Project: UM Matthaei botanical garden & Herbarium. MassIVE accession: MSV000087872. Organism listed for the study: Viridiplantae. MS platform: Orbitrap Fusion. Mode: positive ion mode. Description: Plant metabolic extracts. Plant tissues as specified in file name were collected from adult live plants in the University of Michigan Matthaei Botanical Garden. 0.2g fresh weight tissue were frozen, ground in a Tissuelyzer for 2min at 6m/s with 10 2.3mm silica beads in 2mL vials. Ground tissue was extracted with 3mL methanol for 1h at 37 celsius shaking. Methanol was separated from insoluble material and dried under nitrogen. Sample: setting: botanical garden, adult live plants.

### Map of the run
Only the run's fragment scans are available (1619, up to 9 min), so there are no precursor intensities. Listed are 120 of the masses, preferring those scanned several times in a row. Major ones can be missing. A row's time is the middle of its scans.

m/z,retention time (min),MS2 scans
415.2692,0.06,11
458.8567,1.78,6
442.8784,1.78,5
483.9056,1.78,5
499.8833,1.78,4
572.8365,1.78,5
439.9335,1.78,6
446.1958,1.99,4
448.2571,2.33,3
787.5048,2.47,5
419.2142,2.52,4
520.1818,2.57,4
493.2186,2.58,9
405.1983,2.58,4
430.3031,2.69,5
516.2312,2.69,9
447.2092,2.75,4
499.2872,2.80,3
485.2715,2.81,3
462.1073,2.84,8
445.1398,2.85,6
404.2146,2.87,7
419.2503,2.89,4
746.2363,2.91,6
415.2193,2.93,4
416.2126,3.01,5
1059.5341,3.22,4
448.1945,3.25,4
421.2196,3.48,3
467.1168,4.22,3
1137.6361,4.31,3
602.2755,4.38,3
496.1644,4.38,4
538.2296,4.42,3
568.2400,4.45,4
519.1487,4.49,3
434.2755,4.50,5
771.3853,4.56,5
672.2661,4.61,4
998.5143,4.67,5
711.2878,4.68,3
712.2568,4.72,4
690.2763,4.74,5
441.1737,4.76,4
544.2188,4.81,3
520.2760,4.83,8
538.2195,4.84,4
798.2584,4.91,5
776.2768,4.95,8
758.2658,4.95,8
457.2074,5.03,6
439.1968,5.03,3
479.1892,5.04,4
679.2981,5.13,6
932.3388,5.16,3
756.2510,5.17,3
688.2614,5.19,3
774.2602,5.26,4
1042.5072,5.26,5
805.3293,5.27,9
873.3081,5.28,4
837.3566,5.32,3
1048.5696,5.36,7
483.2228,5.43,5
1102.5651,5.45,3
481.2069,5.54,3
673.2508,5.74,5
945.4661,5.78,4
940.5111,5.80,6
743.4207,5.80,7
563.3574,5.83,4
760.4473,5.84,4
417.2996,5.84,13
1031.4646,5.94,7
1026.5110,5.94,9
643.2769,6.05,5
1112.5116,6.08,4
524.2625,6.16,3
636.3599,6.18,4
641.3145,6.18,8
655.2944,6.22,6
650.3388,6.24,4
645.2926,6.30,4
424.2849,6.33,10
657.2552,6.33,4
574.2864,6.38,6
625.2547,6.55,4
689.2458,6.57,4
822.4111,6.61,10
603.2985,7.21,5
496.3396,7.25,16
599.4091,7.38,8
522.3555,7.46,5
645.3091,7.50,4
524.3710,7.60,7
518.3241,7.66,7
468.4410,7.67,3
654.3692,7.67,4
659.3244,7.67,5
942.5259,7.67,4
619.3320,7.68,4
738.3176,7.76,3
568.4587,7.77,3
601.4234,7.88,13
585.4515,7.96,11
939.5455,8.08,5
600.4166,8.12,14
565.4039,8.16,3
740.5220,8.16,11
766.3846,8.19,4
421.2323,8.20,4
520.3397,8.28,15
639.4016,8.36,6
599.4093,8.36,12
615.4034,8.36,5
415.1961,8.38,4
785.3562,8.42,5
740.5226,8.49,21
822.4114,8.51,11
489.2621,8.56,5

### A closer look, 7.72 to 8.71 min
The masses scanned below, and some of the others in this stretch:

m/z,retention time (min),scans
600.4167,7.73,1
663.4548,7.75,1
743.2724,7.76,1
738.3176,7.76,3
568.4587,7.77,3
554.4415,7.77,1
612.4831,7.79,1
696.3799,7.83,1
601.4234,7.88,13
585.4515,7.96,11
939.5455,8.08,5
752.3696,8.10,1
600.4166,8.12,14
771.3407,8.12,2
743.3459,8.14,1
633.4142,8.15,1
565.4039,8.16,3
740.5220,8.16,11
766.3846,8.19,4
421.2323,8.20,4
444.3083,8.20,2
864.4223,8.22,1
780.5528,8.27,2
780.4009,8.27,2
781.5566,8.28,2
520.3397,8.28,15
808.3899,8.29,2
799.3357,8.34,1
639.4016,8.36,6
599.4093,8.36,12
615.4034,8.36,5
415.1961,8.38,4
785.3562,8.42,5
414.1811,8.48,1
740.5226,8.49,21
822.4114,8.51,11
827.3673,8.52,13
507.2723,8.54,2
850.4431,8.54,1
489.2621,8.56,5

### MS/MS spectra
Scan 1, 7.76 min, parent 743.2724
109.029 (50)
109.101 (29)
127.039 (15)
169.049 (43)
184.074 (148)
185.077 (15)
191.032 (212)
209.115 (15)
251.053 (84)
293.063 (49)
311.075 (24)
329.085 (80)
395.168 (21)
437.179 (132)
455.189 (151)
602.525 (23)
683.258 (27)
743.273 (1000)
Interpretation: Fragments with one fitting formula: 127.039 C6H7O3+, 109.101 C8H13+, 109.029 C6H5O2+. Formula candidates: C32H48NaO18+ 0.43. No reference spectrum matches.

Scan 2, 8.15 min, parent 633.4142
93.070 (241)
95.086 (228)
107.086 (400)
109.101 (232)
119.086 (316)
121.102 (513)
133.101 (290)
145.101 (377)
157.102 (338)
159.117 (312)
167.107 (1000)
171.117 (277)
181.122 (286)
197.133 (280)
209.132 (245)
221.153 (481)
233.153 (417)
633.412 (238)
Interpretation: Tentative composition C40H57O6+. Confidence 0.64.
Peak formulas, by exact mass: 633.412 precursor; 233.153 C15H21O2+; 221.153 C14H21O2+; 209.132 C16H17+; 197.133 C15H17+; 181.122 C11H17O2+; 171.117 C13H15+; 167.107 C10H15O2+; 159.117 C12H15+; 157.102 C12H13+; 145.101 C11H13+; 133.101 C10H13+; 121.102 C9H13+; 119.086 C9H11+; 109.101 C8H13+; 107.086 C8H11+; 95.086 C7H11+; 93.070 C7H9+

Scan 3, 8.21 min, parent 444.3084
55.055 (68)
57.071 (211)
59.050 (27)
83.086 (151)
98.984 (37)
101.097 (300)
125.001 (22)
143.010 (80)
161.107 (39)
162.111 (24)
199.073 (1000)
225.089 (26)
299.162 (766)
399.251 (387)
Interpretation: Ion C20H47NO7P+, likely [M+NH4]+ of C20H43O7P; structure open. Confidence 0.88. Likely class: Organic phosphoric acids and derivatives.
Peak formulas, by exact mass: 399.251 C18H40O7P+ loss of C2H7N; 299.162 C12H28O6P+ loss of C8H19NO; 199.073 C6H16O5P+; 143.010 C2H8O5P+; 101.097 C6H13O+; 83.086 C6H11+; 57.071 C4H9+; 55.055 C4H7+

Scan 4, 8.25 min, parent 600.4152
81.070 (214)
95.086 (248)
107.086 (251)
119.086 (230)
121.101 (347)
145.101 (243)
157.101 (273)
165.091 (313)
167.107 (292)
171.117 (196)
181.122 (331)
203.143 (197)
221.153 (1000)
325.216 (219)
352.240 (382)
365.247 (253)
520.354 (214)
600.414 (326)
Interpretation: Tentative composition C40H55O4+. The selected precursor is its M+1 isotope peak. Confidence 0.61.

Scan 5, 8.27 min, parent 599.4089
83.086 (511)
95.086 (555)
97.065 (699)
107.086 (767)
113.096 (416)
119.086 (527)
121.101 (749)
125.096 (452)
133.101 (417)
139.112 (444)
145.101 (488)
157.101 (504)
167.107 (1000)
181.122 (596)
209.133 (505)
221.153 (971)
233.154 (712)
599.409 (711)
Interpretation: Tentative composition C40H55O4+. Confidence 0.76.
Peak formulas, by exact mass: 599.409 precursor; 233.154 C15H21O2+; 221.153 C14H21O2+; 209.133 C16H17+; 181.122 C11H17O2+; 167.107 C10H15O2+; 157.101 C12H13+; 145.101 C11H13+; 139.112 C9H15O+; 133.101 C10H13+; 125.096 C8H13O+; 121.101 C9H13+; 119.086 C9H11+; 113.096 C7H13O+; 107.086 C8H11+; 97.065 C6H9O+; 95.086 C7H11+; 83.086 C6H11+

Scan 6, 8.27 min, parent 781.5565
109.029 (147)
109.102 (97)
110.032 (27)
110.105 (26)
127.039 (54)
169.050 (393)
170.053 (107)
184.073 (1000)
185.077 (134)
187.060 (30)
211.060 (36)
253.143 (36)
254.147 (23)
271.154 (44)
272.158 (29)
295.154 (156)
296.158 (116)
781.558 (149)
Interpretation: [M+H]+ of PC 36:5, C44H78NO8P. The selected precursor is its M+1 isotope peak. Confidence 0.93.

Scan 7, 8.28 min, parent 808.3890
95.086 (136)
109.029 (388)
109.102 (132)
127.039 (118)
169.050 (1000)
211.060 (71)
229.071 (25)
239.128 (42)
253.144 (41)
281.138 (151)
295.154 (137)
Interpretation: Fragments with one fitting formula: 127.039 C6H7O3+, 109.102 C8H13+, 109.029 C6H5O2+, 95.086 C7H11+. No formula scored well. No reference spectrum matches.

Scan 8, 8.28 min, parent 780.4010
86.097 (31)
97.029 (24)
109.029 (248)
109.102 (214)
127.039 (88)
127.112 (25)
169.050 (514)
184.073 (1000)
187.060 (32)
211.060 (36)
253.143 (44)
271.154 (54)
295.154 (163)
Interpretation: Fragments with one fitting formula: 127.039 C6H7O3+, 109.102 C8H13+, 109.029 C6H5O2+. No formula scored well. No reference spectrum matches.

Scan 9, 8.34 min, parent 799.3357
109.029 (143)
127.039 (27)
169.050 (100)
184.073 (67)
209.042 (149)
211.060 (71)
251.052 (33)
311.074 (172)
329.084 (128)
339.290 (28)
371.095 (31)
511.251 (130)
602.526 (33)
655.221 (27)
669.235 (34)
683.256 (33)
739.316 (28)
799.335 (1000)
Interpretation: Mass differences fit C2H4O2 to 739.316. Fragments with one fitting formula: 127.039 C6H7O3+, 109.029 C6H5O2+. No formula scored well. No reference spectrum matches.

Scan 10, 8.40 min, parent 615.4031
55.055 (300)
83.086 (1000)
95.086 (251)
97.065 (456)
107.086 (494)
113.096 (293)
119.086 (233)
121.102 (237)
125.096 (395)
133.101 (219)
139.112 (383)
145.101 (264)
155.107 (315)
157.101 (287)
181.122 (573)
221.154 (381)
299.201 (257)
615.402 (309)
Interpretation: Fragments with one fitting formula: 157.101 C12H13+, 145.101 C11H13+, 139.112 C9H15O+, 133.101 C10H13+, 125.096 C8H13O+, 121.102 C9H13+, 119.086 C9H11+, 113.096 C7H13O+, 107.086 C8H11+, 97.065 C6H9O+, 95.086 C7H11+, 83.086 C6H11+. Formula candidates: C40H55O5+ 0.44; C33H60O8P+ 0.44. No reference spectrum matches.

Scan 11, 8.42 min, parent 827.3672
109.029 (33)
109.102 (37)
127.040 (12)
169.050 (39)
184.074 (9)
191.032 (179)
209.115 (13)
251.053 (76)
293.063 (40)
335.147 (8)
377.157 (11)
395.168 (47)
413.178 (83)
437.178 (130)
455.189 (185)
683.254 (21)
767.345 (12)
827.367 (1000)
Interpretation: Ion C38H60NaO18+, likely [M+Na]+ of C38H60O18; structure open. Confidence 0.87.
Peak formulas, by exact mass: 827.367 precursor; 767.345 C36H56NaO16+ loss of C2H4O2; 683.254 C30H44NaO16+ loss of C8H16O2; 455.189 C20H32NaO10+; 437.178 C20H30NaO9+; 413.178 C18H30NaO9+; 395.168 C18H28NaO8+; 377.157 C18H26NaO7+; 335.147 C16H24NaO6+; 293.063 C12H14NaO7+; 251.053 C10H12NaO6+; 209.115 C10H18NaO3+; 191.032 C8H8NaO4+; 169.050 C8H9O4+; 127.040 C6H7O3+; 109.102 C8H13+; 109.029 C6H5O2+

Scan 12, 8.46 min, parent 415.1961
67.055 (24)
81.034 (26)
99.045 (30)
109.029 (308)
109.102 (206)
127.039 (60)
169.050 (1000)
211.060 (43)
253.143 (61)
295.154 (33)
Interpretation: Composition C20H31O9+; not identified further. Confidence 0.99.
Peak formulas, by exact mass: 253.143 C14H21O4+ loss of C6H10O5; 211.060 C10H11O5+; 169.050 C8H9O4+; 127.039 C6H7O3+; 109.102 C8H13+; 109.029 C6H5O2+

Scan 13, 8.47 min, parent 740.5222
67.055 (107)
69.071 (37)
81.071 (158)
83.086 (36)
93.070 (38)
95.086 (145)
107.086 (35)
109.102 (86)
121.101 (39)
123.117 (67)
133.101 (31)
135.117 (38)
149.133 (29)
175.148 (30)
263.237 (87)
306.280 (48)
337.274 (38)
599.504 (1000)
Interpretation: Lipid: PE 36:4 (C41H74NO8P, [M+H]+).
Peak formulas, by exact mass: 599.504 C39H67O4+ loss of C2H8NO4P; 306.280 C20H36NO+; 263.237 C18H31O+; 123.117 C9H15+; 109.102 C8H13+; 95.086 C7H11+; 81.071 C6H9+; 67.055 C5H7+

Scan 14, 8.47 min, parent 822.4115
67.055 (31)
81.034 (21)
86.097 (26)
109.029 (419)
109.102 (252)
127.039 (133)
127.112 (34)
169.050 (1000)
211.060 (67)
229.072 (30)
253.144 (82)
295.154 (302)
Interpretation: Ion C38H64NO18+, likely [M+NH4]+ of C38H60O18; structure open. Confidence 0.93.
Peak formulas, by exact mass: 295.154 C16H23O5+; 253.144 C14H21O4+; 211.060 C10H11O5+; 169.050 C8H9O4+; 127.039 C6H7O3+; 109.102 C8H13+; 109.029 C6H5O2+

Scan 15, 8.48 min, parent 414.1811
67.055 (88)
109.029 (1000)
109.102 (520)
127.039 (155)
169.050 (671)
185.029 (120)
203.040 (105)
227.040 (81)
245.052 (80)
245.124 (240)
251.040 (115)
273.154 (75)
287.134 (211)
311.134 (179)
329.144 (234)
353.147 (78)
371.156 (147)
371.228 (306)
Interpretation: Fragments with one fitting formula: 127.039 C6H7O3+, 109.102 C8H13+, 109.029 C6H5O2+, 67.055 C5H7+. No formula scored well. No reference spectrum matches.

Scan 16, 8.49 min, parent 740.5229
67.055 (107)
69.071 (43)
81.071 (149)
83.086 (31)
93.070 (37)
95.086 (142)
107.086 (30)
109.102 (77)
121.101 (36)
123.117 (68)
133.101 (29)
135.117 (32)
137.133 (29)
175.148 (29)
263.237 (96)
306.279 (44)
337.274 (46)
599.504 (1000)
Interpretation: Lipid: PE 36:4 (C41H74NO8P, [M+H]+). Only the total of carbons and double bonds is known.
Peak formulas, by exact mass: 599.504 C39H67O4+ loss of C2H8NO4P; 337.274 C21H37O3+; 306.279 C20H36NO+; 263.237 C18H31O+; 123.117 C9H15+; 109.102 C8H13+; 95.086 C7H11+; 81.071 C6H9+; 69.071 C5H9+; 67.055 C5H7+

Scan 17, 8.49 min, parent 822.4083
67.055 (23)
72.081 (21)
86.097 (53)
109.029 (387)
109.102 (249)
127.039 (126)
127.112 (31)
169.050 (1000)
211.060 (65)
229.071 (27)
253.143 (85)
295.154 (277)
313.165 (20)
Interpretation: Ion C38H64NO18+, likely [M+NH4]+ of C38H60O18; structure open. Confidence 0.93.
Peak formulas, by exact mass: 295.154 C16H23O5+; 253.143 C14H21O4+; 211.060 C10H11O5+; 169.050 C8H9O4+; 127.039 C6H7O3+; 109.102 C8H13+; 109.029 C6H5O2+

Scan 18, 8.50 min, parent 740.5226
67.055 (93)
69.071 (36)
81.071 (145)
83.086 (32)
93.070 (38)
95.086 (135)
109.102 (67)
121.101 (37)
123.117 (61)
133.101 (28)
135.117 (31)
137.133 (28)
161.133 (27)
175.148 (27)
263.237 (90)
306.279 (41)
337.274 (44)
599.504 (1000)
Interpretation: Level 3: PE 36:4 | C41H74NO8P | [M+H]+.
Peak formulas, by exact mass: 599.504 C39H67O4+ loss of C2H8NO4P; 337.274 C21H37O3+; 306.279 C20H36NO+; 263.237 C18H31O+; 123.117 C9H15+; 109.102 C8H13+; 95.086 C7H11+; 81.071 C6H9+; 67.055 C5H7+

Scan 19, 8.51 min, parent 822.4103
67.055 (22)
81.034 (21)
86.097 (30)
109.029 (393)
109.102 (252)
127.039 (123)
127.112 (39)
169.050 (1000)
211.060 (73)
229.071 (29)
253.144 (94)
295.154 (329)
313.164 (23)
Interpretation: Ion C38H64NO18+, likely [M+NH4]+ of C38H60O18; structure open. Confidence 0.93.
Peak formulas, by exact mass: 295.154 C16H23O5+; 253.144 C14H21O4+; 211.060 C10H11O5+; 169.050 C8H9O4+; 127.039 C6H7O3+; 109.102 C8H13+; 109.029 C6H5O2+

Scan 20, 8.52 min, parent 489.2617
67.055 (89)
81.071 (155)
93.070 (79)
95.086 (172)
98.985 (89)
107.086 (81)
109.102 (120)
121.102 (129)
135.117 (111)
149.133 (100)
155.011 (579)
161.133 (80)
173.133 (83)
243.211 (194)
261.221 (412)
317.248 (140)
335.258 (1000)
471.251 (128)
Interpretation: Tentative composition C24H42O8P+. Confidence 0.79. Likely class: Glycerophospholipids.
Peak formulas, by exact mass: 471.251 C24H40O7P+ loss of H2O; 335.258 C21H35O3+ loss of C3H7O5P; 317.248 C21H33O2+ loss of C3H9O6P; 261.221 C18H29O+; 243.211 C18H27+; 173.133 C13H17+; 161.133 C12H17+; 155.011 C3H8O5P+; 149.133 C11H17+; 135.117 C10H15+; 121.102 C9H13+; 109.102 C8H13+; 107.086 C8H11+; 98.985 H4O4P+; 95.086 C7H11+; 93.070 C7H9+; 81.071 C6H9+; 67.055 C5H7+

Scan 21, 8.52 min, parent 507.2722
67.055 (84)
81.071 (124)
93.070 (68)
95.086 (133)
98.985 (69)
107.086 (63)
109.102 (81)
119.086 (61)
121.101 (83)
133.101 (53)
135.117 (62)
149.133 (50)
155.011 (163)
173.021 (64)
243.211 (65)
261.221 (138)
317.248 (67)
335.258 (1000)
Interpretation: Likely the lipid LPG 18:3 (C24H43O9P, [M+H]+). Confidence 0.90.
Peak formulas, by exact mass: 335.258 C21H35O3+ loss of C3H9O6P; 317.248 C21H33O2+; 261.221 C18H29O+; 243.211 C18H27+; 173.021 C3H10O6P+; 155.011 C3H8O5P+; 149.133 C11H17+; 135.117 C10H15+; 133.101 C10H13+; 121.101 C9H13+; 119.086 C9H11+; 109.102 C8H13+; 107.086 C8H11+; 98.985 H4O4P+; 95.086 C7H11+; 93.070 C7H9+; 81.071 C6H9+; 67.055 C5H7+

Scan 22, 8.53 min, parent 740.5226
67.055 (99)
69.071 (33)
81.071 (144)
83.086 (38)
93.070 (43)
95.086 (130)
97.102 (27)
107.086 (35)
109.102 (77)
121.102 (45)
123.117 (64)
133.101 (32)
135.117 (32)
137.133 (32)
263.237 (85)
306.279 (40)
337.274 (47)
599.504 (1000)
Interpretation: Level 3: PE 36:4 | C41H74NO8P | [M+H]+.
Peak formulas, by exact mass: 599.504 C39H67O4+ loss of C2H8NO4P; 337.274 C21H37O3+; 263.237 C18H31O+; 123.117 C9H15+; 121.102 C9H13+; 109.102 C8H13+; 95.086 C7H11+; 93.070 C7H9+; 81.071 C6H9+; 67.055 C5H7+

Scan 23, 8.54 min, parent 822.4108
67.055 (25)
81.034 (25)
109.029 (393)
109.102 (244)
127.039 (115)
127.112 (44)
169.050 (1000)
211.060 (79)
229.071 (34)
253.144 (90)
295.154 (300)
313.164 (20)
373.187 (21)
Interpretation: Ion C38H64NO18+, likely [M+NH4]+ of C38H60O18; structure open. Confidence 0.93.
Peak formulas, by exact mass: 295.154 C16H23O5+; 253.144 C14H21O4+; 211.060 C10H11O5+; 169.050 C8H9O4+; 127.112 C8H15O+; 127.039 C6H7O3+; 109.102 C8H13+; 109.029 C6H5O2+

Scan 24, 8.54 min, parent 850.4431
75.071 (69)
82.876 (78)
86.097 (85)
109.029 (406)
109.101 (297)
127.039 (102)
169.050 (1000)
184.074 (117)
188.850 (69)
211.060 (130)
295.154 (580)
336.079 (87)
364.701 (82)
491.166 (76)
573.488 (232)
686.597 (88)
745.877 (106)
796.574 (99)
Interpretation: Ion C40H68NO18+, likely [M+NH4]+ of C40H64O18; structure open. Confidence 0.84.
Peak formulas, by exact mass: 295.154 C16H23O5+; 211.060 C10H11O5+; 169.050 C8H9O4+; 127.039 C6H7O3+; 109.101 C8H13+; 109.029 C6H5O2+

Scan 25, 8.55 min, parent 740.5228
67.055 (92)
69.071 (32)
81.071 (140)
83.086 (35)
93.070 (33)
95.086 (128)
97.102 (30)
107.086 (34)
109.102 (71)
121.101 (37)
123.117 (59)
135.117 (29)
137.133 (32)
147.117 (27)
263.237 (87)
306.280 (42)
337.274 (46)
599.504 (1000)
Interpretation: phosphatidylethanolamine; PE 36:4; C41H74NO8P; [M+H]+.
Peak formulas, by exact mass: 599.504 C39H67O4+ loss of C2H8NO4P; 337.274 C21H37O3+; 306.280 C20H36NO+; 263.237 C18H31O+; 123.117 C9H15+; 109.102 C8H13+; 95.086 C7H11+; 81.071 C6H9+; 67.055 C5H7+

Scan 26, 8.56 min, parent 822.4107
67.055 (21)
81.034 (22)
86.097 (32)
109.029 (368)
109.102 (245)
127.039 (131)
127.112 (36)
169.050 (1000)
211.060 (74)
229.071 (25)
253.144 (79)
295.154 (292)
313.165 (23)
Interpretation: Ion C38H64NO18+, likely [M+NH4]+ of C38H60O18; structure open. Confidence 0.93.
Peak formulas, by exact mass: 295.154 C16H23O5+; 253.144 C14H21O4+; 211.060 C10H11O5+; 169.050 C8H9O4+; 127.039 C6H7O3+; 109.102 C8H13+; 109.029 C6H5O2+

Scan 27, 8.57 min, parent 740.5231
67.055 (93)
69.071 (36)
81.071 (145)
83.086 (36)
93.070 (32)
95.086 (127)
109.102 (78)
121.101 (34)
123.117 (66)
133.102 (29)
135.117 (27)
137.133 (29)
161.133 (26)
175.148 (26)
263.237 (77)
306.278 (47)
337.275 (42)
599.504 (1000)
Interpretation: [M+H]+ of PE 36:4, C41H74NO8P (rule-based lipid annotation). Only the total of carbons and double bonds is known.
Peak formulas, by exact mass: 599.504 C39H67O4+ loss of C2H8NO4P; 337.275 C21H37O3+; 306.278 C20H36NO+; 263.237 C18H31O+; 123.117 C9H15+; 109.102 C8H13+; 95.086 C7H11+; 81.071 C6H9+; 67.055 C5H7+

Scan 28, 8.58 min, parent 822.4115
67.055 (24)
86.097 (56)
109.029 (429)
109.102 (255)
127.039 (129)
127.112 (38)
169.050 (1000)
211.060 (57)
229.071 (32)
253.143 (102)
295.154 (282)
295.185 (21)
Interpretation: Ion C38H64NO18+, likely [M+NH4]+ of C38H60O18; structure open. Confidence 0.93.
Peak formulas, by exact mass: 295.154 C16H23O5+; 253.143 C14H21O4+; 211.060 C10H11O5+; 169.050 C8H9O4+; 127.039 C6H7O3+; 109.102 C8H13+; 109.029 C6H5O2+

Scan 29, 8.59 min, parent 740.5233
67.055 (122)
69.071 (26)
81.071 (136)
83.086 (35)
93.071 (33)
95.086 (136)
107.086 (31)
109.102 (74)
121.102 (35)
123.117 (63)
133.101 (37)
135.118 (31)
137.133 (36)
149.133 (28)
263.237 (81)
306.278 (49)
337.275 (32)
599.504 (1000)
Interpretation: PE 36:4, C41H74NO8P, [M+H]+; phosphatidylethanolamine by its class-specific fragments.
Peak formulas, by exact mass: 599.504 C39H67O4+ loss of C2H8NO4P; 263.237 C18H31O+; 123.117 C9H15+; 109.102 C8H13+; 95.086 C7H11+; 81.071 C6H9+; 67.055 C5H7+

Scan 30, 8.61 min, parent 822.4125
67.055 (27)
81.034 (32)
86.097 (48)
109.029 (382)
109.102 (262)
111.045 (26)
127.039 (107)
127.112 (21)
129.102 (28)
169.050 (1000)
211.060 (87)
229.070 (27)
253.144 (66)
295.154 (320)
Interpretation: Ion C38H64NO18+, likely [M+NH4]+ of C38H60O18; structure open. Confidence 0.93.
Peak formulas, by exact mass: 295.154 C16H23O5+; 253.144 C14H21O4+; 211.060 C10H11O5+; 169.050 C8H9O4+; 127.039 C6H7O3+; 109.102 C8H13+; 109.029 C6H5O2+

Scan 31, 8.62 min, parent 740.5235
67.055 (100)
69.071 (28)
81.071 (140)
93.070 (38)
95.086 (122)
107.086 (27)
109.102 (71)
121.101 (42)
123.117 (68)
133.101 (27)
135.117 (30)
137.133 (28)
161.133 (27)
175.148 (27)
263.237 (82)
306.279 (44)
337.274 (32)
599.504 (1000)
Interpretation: Fragments are those of a phosphatidylethanolamine. Mass fits PE 36:4, C41H74NO8P, as [M+H]+.
Peak formulas, by exact mass: 599.504 C39H67O4+ loss of C2H8NO4P; 306.279 C20H36NO+; 263.237 C18H31O+; 123.117 C9H15+; 121.101 C9H13+; 109.102 C8H13+; 95.086 C7H11+; 81.071 C6H9+; 67.055 C5H7+

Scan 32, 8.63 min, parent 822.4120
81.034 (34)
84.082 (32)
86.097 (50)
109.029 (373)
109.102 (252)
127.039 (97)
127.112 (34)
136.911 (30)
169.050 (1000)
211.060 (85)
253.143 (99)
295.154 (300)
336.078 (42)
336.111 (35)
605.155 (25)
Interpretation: Ion C38H64NO18+, likely [M+NH4]+ of C38H60O18; structure open. Confidence 0.92.
Peak formulas, by exact mass: 336.078 C8H18NO13+; 295.154 C16H23O5+; 211.060 C10H11O5+; 169.050 C8H9O4+; 127.039 C6H7O3+; 109.102 C8H13+; 109.029 C6H5O2+

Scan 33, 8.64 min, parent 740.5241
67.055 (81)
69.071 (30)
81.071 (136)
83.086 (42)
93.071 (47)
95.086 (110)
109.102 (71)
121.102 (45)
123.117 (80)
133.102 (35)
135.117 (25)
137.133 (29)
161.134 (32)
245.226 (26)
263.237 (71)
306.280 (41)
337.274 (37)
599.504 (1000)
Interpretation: Fragments are those of a phosphatidylethanolamine. Mass fits PE 36:4, C41H74NO8P, as [M+H]+.
Peak formulas, by exact mass: 599.504 C39H67O4+ loss of C2H8NO4P; 306.280 C20H36NO+; 263.237 C18H31O+; 123.117 C9H15+; 121.102 C9H13+; 109.102 C8H13+; 95.086 C7H11+; 93.071 C7H9+; 83.086 C6H11+; 81.071 C6H9+; 67.055 C5H7+

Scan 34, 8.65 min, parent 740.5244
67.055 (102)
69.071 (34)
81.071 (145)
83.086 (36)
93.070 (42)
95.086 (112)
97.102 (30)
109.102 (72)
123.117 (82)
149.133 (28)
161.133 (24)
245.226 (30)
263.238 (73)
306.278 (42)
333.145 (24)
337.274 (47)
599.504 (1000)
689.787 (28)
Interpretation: Lipid: PE 36:4 (C41H74NO8P, [M+H]+). Sum composition; the individual chains are not resolved.
Peak formulas, by exact mass: 599.504 C39H67O4+ loss of C2H8NO4P; 337.274 C21H37O3+; 263.238 C18H31O+; 123.117 C9H15+; 109.102 C8H13+; 95.086 C7H11+; 93.070 C7H9+; 81.071 C6H9+; 67.055 C5H7+

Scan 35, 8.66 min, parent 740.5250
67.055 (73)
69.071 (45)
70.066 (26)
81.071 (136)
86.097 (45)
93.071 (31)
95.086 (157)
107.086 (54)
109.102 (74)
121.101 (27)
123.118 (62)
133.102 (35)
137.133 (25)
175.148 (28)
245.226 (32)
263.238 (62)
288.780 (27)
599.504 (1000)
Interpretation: [M+H]+ of PE 36:4, C41H74NO8P (rule-based lipid annotation). Only the total of carbons and double bonds is known.
Peak formulas, by exact mass: 599.504 C39H67O4+ loss of C2H8NO4P; 263.238 C18H31O+; 123.118 C9H15+; 109.102 C8H13+; 107.086 C8H11+; 95.086 C7H11+; 81.071 C6H9+; 69.071 C5H9+; 67.055 C5H7+

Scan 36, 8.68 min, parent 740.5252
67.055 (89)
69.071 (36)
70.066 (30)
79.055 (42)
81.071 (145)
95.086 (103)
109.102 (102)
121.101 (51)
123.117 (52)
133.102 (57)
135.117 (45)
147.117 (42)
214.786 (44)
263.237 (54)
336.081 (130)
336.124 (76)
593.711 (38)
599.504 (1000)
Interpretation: phosphatidylethanolamine; PE 36:4; C41H74NO8P; [M+H]+. Sum composition; the individual chains are not resolved.
Peak formulas, by exact mass: 599.504 C39H67O4+ loss of C2H8NO4P; 263.237 C18H31O+; 147.117 C11H15+; 135.117 C10H15+; 133.102 C10H13+; 123.117 C9H15+; 121.101 C9H13+; 95.086 C7H11+; 81.071 C6H9+; 79.055 C6H7+; 67.055 C5H7+

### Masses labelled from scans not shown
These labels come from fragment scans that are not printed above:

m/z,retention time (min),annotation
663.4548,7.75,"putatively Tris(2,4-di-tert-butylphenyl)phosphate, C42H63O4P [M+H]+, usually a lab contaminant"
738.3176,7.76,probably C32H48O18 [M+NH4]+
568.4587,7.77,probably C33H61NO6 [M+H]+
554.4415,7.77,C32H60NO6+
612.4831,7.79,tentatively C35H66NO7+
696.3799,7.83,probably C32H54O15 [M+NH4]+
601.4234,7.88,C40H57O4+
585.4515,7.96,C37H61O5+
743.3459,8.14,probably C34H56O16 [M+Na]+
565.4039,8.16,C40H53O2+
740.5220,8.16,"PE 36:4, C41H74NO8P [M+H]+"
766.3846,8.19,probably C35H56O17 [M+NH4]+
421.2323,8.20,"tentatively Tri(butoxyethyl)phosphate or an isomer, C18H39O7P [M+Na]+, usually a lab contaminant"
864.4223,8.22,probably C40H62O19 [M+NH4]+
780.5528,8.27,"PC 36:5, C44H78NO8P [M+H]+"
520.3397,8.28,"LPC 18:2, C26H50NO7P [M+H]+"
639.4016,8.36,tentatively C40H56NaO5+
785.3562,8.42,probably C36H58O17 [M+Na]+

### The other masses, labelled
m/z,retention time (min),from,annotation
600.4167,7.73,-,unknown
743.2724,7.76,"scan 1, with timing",probably [M+Na]+ of the molecule that gives 738.3176 (C32H48O18)
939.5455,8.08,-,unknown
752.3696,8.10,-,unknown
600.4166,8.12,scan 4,perhaps an isotope peak of C40H55O4+
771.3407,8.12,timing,probably [M+Na]+ of the molecule that gives 766.3846 (C35H56O17)
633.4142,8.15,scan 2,tentatively C40H57O6+
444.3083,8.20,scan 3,probably C20H43O7P [M+NH4]+
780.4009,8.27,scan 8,unknown
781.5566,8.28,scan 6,perhaps an isotope peak of C44H79NO8P+
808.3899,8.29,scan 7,unknown
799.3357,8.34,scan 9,unknown
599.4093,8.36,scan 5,tentatively C40H55O4+
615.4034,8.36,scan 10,unknown
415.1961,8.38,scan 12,C20H31O9+
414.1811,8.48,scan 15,unknown
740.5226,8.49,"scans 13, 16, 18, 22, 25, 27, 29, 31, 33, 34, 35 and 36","PE 36:4, C41H74NO8P [M+H]+"
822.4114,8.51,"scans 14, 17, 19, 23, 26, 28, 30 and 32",probably C38H60O18 [M+NH4]+
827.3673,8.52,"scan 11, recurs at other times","probably C38H60O18 [M+Na]+ (perhaps background, or a peak's tail)"
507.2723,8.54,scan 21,"likely LPG 18:3, C24H43O9P [M+H]+"
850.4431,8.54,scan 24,probably C40H64O18 [M+NH4]+
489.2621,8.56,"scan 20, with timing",probably [M+H-H2O]+ of the molecule that gives 507.2723 (likely LPG 18:3)

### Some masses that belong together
- At 7.76 min, 2 masses probably come from one molecule, C32H48O18: 738.3176 [M+NH4]+ and 743.2724 [M+Na]+.
- At 8.19 min, 2 masses probably come from one molecule, C35H56O17: 766.3846 [M+NH4]+ and 771.3407 [M+Na]+.
- At 8.54 min, 2 masses probably come from one molecule, likely LPG 18:3 (C24H43O9P): 507.2723 [M+H]+ and 489.2621 [M+H-H2O]+.